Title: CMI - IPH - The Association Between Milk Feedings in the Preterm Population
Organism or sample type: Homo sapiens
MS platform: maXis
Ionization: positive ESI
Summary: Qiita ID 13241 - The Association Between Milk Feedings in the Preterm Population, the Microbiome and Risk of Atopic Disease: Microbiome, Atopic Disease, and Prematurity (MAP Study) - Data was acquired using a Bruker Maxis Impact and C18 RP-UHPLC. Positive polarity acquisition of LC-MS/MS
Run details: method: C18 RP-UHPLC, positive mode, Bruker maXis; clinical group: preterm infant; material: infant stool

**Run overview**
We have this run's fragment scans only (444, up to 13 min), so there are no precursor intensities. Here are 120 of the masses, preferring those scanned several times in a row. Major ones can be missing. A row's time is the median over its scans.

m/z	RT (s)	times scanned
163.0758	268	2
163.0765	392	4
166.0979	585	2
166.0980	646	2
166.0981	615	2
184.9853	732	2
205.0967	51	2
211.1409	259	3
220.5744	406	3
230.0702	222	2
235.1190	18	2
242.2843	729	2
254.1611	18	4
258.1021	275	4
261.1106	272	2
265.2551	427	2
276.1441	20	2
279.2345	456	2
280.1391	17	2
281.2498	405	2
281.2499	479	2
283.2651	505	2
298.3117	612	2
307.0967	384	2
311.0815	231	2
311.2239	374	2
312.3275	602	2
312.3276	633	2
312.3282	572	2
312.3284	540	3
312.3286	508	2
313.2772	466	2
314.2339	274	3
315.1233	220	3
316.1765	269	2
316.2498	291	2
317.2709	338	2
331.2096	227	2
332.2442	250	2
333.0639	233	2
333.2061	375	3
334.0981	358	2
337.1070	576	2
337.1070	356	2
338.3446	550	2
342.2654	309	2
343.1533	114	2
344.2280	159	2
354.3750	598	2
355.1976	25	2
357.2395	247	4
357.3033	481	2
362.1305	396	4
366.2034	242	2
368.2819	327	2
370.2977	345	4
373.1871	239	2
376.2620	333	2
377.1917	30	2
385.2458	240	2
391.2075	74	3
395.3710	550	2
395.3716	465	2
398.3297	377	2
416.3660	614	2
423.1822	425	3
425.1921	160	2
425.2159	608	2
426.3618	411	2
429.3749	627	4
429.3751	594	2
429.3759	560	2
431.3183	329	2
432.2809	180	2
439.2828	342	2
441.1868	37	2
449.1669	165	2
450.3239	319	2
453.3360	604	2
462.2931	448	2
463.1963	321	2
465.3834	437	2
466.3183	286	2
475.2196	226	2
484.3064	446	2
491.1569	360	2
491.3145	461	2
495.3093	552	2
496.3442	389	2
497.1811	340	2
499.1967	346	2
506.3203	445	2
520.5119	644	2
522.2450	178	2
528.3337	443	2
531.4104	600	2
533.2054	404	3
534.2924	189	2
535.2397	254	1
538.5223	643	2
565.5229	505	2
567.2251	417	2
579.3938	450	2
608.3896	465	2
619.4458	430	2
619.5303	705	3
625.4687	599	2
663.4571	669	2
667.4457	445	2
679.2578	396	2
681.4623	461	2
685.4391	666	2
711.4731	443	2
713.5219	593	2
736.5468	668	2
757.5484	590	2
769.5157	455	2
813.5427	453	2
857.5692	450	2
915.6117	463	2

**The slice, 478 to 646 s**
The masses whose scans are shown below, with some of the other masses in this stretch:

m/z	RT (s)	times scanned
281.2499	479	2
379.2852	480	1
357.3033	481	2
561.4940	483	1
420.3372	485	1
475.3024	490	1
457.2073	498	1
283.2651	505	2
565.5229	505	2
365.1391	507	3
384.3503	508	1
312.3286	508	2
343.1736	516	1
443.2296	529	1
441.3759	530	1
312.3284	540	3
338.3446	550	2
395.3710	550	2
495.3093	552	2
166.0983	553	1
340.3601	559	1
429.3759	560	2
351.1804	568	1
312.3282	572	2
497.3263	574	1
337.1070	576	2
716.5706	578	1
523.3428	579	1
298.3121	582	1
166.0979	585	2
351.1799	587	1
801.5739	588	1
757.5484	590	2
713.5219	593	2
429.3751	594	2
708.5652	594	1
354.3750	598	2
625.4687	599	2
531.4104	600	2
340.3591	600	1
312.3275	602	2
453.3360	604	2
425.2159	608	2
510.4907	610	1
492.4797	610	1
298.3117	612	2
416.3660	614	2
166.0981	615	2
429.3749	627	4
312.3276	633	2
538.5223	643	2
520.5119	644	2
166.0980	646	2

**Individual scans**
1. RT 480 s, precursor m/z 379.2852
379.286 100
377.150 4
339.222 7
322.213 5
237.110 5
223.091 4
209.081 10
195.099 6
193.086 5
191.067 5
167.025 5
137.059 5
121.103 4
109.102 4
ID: Likely the lipid MG 18:1 (C21H40O4, [M+Na]+). Another ion of the same compound would help confirm this. (p = 0.90).
Annotated peaks: 109.102: C8H13+ | 121.103: C9H13+ | 195.099: C9H16NaO3+ | 209.081: C9H14NaO4+ | 237.110: C11H18NaO4+ | 379.286: C21H40NaO4+ precursor

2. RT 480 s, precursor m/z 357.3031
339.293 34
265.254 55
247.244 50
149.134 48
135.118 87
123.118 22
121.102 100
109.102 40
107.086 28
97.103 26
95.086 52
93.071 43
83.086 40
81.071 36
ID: Appears at about the same time as scan 1, and together they fit one molecule, C21H40O4, as [M+Na]+ there and [M+H]+ here. Lipid MG 18:1 (C21H40O4, [M+H]+), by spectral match. Double-bond position and branching are not determined.
Annotated peaks: 81.071: C6H9+ | 83.086: C6H11+ | 93.071: C7H9+ | 95.086: C7H11+ | 97.103: C7H13+ | 107.086: C8H11+ | 109.102: C8H13+ | 121.102: C9H13+ | 123.118: C9H15+ | 135.118: C10H15+ | 149.134: C11H17+ | 247.244: C18H31+ | 265.254: C18H33O+ loss of C3H8O3 | 339.293: C21H39O3+ loss of H2O

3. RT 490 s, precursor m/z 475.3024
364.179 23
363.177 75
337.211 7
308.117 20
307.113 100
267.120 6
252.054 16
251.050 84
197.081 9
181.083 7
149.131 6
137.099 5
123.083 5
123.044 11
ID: C28H44O4P+; most likely C28H43O4P as [M+H]+. No structure assigned. (p = 0.87).
Annotated peaks: 149.131: C11H17+ | 307.113: C16H20O4P+ | 363.177: C20H28O4P+

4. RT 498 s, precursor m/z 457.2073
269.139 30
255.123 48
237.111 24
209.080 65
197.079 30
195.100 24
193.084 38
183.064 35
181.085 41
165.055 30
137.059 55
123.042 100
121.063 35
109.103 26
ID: By mass alone: 109.103 C8H13+. Ranked ion formulas (unconfirmed): C20H34NaO10+, score 0.13.

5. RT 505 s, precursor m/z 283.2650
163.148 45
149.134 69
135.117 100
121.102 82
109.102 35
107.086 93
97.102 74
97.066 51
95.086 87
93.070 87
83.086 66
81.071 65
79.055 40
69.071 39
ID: C18H35O2+; most likely C18H34O2 as [M+H]+. No structure assigned. (p = 0.86). Class: Fatty Acyls.
Annotated peaks: 69.071: C5H9+ | 79.055: C6H7+ | 81.071: C6H9+ | 83.086: C6H11+ | 93.070: C7H9+ | 95.086: C7H11+ | 97.066: C6H9O+ | 97.102: C7H13+ | 107.086: C8H11+ | 109.102: C8H13+ | 121.102: C9H13+ | 135.117: C10H15+ | 149.134: C11H17+

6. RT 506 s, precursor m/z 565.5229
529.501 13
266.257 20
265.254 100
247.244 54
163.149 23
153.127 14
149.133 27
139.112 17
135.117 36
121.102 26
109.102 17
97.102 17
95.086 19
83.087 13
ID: Appears at about the same time as scan 5, and the two masses fit one molecule, C18H34O2, as [M+H]+ there and [2M+H]+ here. So this ion is probably C36H69O4+.
Annotated peaks: 83.087: C6H11+ | 95.086: C7H11+ | 97.102: C7H13+ | 109.102: C8H13+ | 121.102: C9H13+ | 135.117: C10H15+ | 139.112: C9H15O+ | 149.133: C11H17+ | 153.127: C10H17O+ | 163.149: C12H19+ | 247.244: C18H31+ | 265.254: C18H33O+ | 529.501: C36H65O2+ loss of 2 H2O

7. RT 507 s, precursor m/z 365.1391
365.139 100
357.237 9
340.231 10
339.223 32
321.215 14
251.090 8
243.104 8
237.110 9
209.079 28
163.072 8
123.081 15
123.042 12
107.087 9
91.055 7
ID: By mass alone: 107.087 C8H11+.

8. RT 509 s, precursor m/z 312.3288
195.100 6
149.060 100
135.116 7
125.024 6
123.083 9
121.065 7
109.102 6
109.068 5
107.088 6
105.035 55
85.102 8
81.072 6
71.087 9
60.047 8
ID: By mass alone: 109.102 C8H13+, 85.102 C6H13+, 81.072 C6H9+, 71.087 C5H11+.

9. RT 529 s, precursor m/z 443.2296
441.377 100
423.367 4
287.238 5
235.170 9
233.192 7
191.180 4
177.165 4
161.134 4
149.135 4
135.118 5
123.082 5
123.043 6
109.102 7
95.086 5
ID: Best ion formula, uncertain: C22H35O9+. This spectrum alone may not be enough to confirm it. Some main peaks are unassigned, so the spectrum may be mixed.

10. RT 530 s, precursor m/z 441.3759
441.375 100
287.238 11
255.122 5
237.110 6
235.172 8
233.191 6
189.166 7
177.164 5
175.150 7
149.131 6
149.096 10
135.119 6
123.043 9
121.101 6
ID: [M+H]+ of C30H48O2; best candidate, uncertain: 11-oxo-alpha-amyrin, CC1CCC2(C)CCC3(C)C(=CC(=O)C4C5(C)CCC(O)C(C)(C)C5CCC43C)C2C1C. (p = 0.54). Class: Prenol lipids.
Annotated peaks: 121.101: C9H13+ | 123.043: C7H7O2+ | 135.119: C10H15+ | 149.096: C10H13O+ | 149.131: C11H17+ | 175.150: C13H19+ | 177.164: C13H21+ | 189.166: C14H21+ | 233.191: C16H25O+ | 235.172: C15H23O2+ | 287.238: C20H31O+ | 441.375: C30H49O2+ precursor
Chance of each structure for C30H48O2 [M+H]+: 11-oxo-alpha-amyrin, CC1CCC2(C)CCC3(C)C(=CC(=O)C4C5(C)CCC(O)C(C)(C)C5CCC43C)C2C1C: 0.54 | 11-oxo-beta-amyrin, CC1(C)CCC2(C)CCC3(C)C(=CC(=O)C4C5(C)CCC(O)C(C)(C)C5CCC43C)C2C1: 0.20 | none of these: 0.26

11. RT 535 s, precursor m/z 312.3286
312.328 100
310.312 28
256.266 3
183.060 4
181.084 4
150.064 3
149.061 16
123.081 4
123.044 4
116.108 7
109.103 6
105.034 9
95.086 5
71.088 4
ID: C20H42NO+; most likely C20H41NO as [M+H]+. No structure assigned.

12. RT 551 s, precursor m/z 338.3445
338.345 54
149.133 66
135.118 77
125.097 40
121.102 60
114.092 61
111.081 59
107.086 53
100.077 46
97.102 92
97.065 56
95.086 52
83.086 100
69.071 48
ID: A weak lead: FA 22:1 amide, C22H43NO, [M+H]+. (p = 0.98).
Annotated peaks: 69.071: C5H9+ | 83.086: C6H11+ | 95.086: C7H11+ | 97.065: C6H9O+ | 97.102: C7H13+ | 100.077: C5H10NO+ | 107.086: C8H11+ | 111.081: C7H11O+ | 114.092: C6H12NO+ | 121.102: C9H13+ | 125.097: C8H13O+ | 135.118: C10H15+ | 149.133: C11H17+ | 338.345: C22H44NO+ precursor

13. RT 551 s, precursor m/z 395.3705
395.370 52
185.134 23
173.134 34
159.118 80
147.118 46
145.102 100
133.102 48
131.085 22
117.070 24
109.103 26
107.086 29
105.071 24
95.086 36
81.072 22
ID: C29H47+; most likely C29H50O2 as [M+H-2H2O]+. No structure assigned. (p = 0.89). Class: Steroids and steroid derivatives.
Annotated peaks: 81.072: C6H9+ | 95.086: C7H11+ | 105.071: C8H9+ | 107.086: C8H11+ | 109.103: C8H13+ | 117.070: C9H9+ | 131.085: C10H11+ | 133.102: C10H13+ | 145.102: C11H13+ | 147.118: C11H15+ | 159.118: C12H15+ | 173.134: C13H17+ | 185.134: C14H17+ | 395.370: C29H47+ precursor

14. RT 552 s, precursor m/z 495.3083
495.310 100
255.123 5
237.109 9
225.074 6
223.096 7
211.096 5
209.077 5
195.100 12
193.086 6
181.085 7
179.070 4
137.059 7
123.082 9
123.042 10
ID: Ranked ion formulas (unconfirmed): C26H43N2O7+, score 0.14.

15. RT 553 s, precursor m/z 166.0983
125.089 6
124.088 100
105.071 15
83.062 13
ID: Best ion formula, uncertain: C8H12N3O+. (p = 0.63).
Annotated peaks: 83.062: C4H7N2+ loss of C4H5NO | 124.088: C6H10N3+ loss of C2H2O

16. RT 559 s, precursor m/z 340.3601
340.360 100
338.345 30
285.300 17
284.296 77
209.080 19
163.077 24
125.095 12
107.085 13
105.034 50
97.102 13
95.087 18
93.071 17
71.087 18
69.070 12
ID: C22H46NO+; most likely C22H45NO as [M+H]+. No structure assigned. A better scan would help confirm this. (p = 0.76).
Annotated peaks: 69.070: C5H9+ | 71.087: C5H11+ | 93.071: C7H9+ | 95.087: C7H11+ | 97.102: C7H13+ | 107.085: C8H11+ | 125.095: C8H13O+ | 284.296: C18H38NO+ loss of C4H8 | 340.360: C22H46NO+ precursor
Chance of each structure for C22H45NO [M+H]+: N-butyloctadecanamide, CCCCCCCCCCCCCCCCCC(=O)NCCCC: 0.36 | none of these: 0.64

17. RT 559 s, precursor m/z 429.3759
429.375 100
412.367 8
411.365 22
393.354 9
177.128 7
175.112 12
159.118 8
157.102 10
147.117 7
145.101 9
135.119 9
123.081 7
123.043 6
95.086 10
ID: Tentatively CCC(CCC(C)C1CCC2C3C(=O)C=C4CC(O)CCC4(C)C3CCC12C)C(C)C or a related isomer (C29H48O2, [M+H]+). (p = 0.51). Class: Steroids and steroid derivatives.
Annotated peaks: 95.086: C7H11+ | 123.043: C7H7O2+ | 123.081: C8H11O+ | 135.119: C10H15+ | 145.101: C11H13+ | 147.117: C11H15+ | 157.102: C12H13+ | 159.118: C12H15+ | 175.112: C12H15O+ | 177.128: C12H17O+ | 393.354: C29H45+ loss of 2 H2O | 411.365: C29H47O+ loss of H2O | 429.375: C29H49O2+ precursor
Chance of each structure for C29H48O2 [M+H]+: CCC(CCC(C)C1CCC2C3C(=O)C=C4CC(O)CCC4(C)C3CCC12C)C(C)C: 0.35 | CCC(CCC(C)C1CCC2C3C(C=O)=C4CC(O)CCC4(C)C3CCC12C)C(C)C: 0.07 | Stigmastane-3,6-dione, CCC(CCC(C)C1CCC2C3CC(=O)C4CC(=O)CCC4(C)C3CCC12C)C(C)C: 0.05 | none of these: 0.53

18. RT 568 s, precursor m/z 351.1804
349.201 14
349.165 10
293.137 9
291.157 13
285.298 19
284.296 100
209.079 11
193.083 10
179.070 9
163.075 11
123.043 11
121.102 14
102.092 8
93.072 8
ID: Best ion formula, uncertain: C17H28NaO6+. A better scan would help confirm this. Some main peaks are unassigned, so the spectrum may be mixed.

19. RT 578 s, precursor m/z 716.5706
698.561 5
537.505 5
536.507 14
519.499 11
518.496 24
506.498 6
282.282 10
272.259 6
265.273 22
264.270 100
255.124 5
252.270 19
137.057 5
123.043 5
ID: C40H78NO9+; most likely C40H77NO9 as [M+H]+. No structure assigned. (p = 0.98).
Annotated peaks: 123.043: C7H7O2+ | 252.270: C17H34N+ | 255.124: C13H19O5+ | 264.270: C18H34N+ | 272.259: C16H34NO2+ | 282.282: C18H36NO+ | 506.498: C33H64NO2+ | 518.496: C34H64NO2+ | 536.507: C34H66NO3+ | 537.505: C38H65O+ | 698.561: C40H76NO8+ loss of H2O

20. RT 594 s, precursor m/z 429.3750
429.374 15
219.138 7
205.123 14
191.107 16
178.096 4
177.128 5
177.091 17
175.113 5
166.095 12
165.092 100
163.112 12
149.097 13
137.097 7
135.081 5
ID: Composition C29H49O2+; not identified further. (p = 0.99). Class: Prenol lipids.
Annotated peaks: 135.081: C9H11O+ | 137.097: C9H13O+ | 149.097: C10H13O+ | 163.112: C11H15O+ | 165.092: C10H13O2+ | 175.113: C12H15O+ | 177.091: C11H13O2+ | 177.128: C12H17O+ | 191.107: C12H15O2+ | 205.123: C13H17O2+ | 219.138: C14H19O2+ | 429.374: C29H49O2+ precursor
Chance of each structure: Cc1c(C)c2c(c(C)c1O)C=CC(C)(CCCC(C)CCCC(C)CCCC(C)C)O2 as [M+H]+: 0.12 | Tocopherylquinone, CC1=C(C)C(=O)C(CCC(C)(O)CCCC(C)CCCC(C)CCCC(C)C)=C(C)C1=O as [M+H-H2O]+: 0.09 | Cc1c(C)c2c(c(C)c1O)CCC(C)(CCCC(C)CCCC(C)CCCC(C)(C)O)O2 as [M+H-H2O]+: 0.04 | 13-hydroxy-alpha-tocopherol, Cc1c(C)c2c(c(C)c1O)CCC(C)(CCCC(C)CCCC(C)CCCC(C)CO)O2 as [M+H-H2O]+: 0.03 | none of these: 0.72

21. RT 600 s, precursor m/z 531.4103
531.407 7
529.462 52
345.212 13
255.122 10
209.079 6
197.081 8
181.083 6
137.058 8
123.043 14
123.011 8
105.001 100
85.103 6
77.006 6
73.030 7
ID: C30H59O5S+; most likely C30H58O5S as [M+H]+. No structure assigned. (p = 0.95).
Annotated peaks: 73.030: C3H5O2+ | 77.006: C2H5OS+ | 85.103: C6H13+ | 105.001: C3H5O2S+ | 123.011: C3H7O3S+ | 123.043: C7H7O2+ | 197.081: C10H13O4+ | 345.212: C18H33O4S+ | 531.407: C30H59O5S+ precursor
Chance of each structure for C30H58O5S [M+H]+: Didodecyl 3,3'-sulphinylbispropionate, CCCCCCCCCCCCOC(=O)CC[S+]([O-])CCC(=O)OCCCCCCCCCCCC: 0.22 | CCCCCCCCCCCCOC(=O)CCSCC(O)C(=O)OCCCCCCCCCCCC: 0.07 | CCCCCCCCCCCCOC(=O)CCSCCC(=O)OCCCCCCCCCCCCO (in silico): 0.04 | none of these: 0.67

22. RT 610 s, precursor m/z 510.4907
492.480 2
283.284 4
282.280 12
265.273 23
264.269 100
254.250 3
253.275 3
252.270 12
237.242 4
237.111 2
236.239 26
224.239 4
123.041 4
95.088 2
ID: Level 3: Cer 18:1;O2/14:0 | C32H63NO3 | [M+H]+.
Annotated peaks: 224.239: C15H30N+ | 236.239: C16H30N+ | 252.270: C17H34N+ | 264.269: C18H34N+ | 282.280: C18H36NO+

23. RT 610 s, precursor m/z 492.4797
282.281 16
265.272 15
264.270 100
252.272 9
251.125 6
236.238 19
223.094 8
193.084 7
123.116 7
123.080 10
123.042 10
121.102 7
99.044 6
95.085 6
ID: Appears at about the same time as scan 22, and together they fit one molecule, C32H63NO3, as [M+H]+ there and [M+H-H2O]+ here. Level 3: Cer 18:1;O2/14:0 | C32H63NO3 | [M+H-H2O]+.
Annotated peaks: 95.085: C7H11+ | 99.044: C5H7O2+ | 121.102: C9H13+ | 123.080: C8H11O+ | 123.116: C9H15+ | 236.238: C16H30N+ | 252.272: C17H34N+ | 264.270: C18H34N+ | 282.281: C18H36NO+

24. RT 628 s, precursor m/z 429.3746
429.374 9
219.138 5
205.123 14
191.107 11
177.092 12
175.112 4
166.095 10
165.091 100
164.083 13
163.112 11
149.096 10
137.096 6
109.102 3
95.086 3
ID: C29H49O2+; most likely C29H48O2 as [M+H]+. No structure assigned. (p = 0.74).
Annotated peaks: 137.096: C9H13O+ | 149.096: C10H13O+ | 163.112: C11H15O+ | 165.091: C10H13O2+ | 175.112: C12H15O+ | 177.092: C11H13O2+ | 191.107: C12H15O2+ | 205.123: C13H17O2+ | 219.138: C14H19O2+ | 429.374: C29H49O2+ precursor

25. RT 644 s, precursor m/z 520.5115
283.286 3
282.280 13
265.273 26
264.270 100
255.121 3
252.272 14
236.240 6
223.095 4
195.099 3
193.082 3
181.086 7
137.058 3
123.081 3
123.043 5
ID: Lipid: Cer 18:1;O2/16:0 (C34H67NO3, [M+H-H2O]+).
Annotated peaks: 123.043: C7H7O2+ | 236.240: C16H30N+ | 252.272: C17H34N+ | 264.270: C18H34N+ | 282.280: C18H36NO+

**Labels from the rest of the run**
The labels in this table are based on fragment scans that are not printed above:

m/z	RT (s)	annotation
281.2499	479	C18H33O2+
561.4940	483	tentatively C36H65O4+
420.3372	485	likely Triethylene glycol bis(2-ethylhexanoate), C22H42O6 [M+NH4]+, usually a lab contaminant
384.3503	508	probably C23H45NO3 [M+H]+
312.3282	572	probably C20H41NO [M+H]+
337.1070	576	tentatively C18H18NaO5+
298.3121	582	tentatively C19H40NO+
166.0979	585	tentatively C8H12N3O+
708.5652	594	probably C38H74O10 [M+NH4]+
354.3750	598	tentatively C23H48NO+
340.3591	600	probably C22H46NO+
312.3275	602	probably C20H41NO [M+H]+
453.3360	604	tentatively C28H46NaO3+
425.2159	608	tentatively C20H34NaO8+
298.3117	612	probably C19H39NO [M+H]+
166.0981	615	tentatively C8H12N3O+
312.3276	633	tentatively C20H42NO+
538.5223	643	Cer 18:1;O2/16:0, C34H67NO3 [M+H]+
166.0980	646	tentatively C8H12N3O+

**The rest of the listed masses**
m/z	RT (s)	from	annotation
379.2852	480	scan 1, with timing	probably [M+Na]+ of the molecule that gives 357.3033 (putatively MG 18:1)
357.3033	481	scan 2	putatively MG 18:1, C21H40O4 [M+H]+
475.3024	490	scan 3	probably C28H43O4P [M+H]+
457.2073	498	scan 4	unlabelled
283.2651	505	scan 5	probably C18H34O2 [M+H]+
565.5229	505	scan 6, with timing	probably [2M+H]+ of the molecule that gives 283.2651 (C18H34O2)
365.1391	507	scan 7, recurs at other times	unlabelled (perhaps background, or a peak's tail)
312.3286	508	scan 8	unlabelled
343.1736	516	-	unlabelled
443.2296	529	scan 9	tentatively C22H35O9+ (the spectrum may be mixed)
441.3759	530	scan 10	tentatively 11-oxo-alpha-amyrin, C30H48O2 [M+H]+
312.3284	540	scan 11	probably C20H41NO [M+H]+
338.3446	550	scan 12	tentatively FA 22:1 amide, C22H43NO [M+H]+, usually a lab contaminant
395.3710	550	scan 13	probably C29H50O2 [M+H-2H2O]+
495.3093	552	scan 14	unlabelled
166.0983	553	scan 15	tentatively C8H12N3O+
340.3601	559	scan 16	probably C22H45NO [M+H]+
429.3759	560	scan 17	tentatively CCC(CCC(C)C1CCC2C3C(=O)C=C4CC(O)CCC4(C)C3CCC12C)C(C)C or an isomer, C29H48O2 [M+H]+
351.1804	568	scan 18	tentatively C17H28NaO6+ (the spectrum may be mixed)
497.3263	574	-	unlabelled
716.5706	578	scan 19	probably C40H77NO9 [M+H]+
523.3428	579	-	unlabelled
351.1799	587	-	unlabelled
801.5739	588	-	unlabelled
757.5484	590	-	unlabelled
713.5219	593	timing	probably [M+Na]+ of the molecule that gives 708.5652 (C38H74O10)
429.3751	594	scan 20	C29H49O2+
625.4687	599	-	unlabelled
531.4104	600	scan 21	probably C30H58O5S [M+H]+
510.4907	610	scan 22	Cer 18:1;O2/14:0, C32H63NO3 [M+H]+
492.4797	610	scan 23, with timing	probably [M+H-H2O]+ of the molecule that gives 510.4907 (Cer 18:1;O2/14:0)
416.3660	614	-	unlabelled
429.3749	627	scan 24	probably C29H48O2 [M+H]+
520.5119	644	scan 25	Cer 18:1;O2/16:0, C34H67NO3 [M+H-H2O]+

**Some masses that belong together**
- At 481 s, 2 masses probably come from one molecule, putatively MG 18:1 (C21H40O4): 357.3033 [M+H]+ and 379.2852 [M+Na]+.
- At 505 s, 2 masses probably come from one molecule, C18H34O2: 283.2651 [M+H]+ and 565.5229 [2M+H]+.
- At 594 s, 2 masses probably come from one molecule, C38H74O10: 708.5652 [M+NH4]+ and 713.5219 [M+Na]+.
- At 610 s, 2 masses probably come from one molecule, Cer 18:1;O2/14:0 (C32H63NO3): 510.4907 [M+H]+ and 492.4797 [M+H-H2O]+.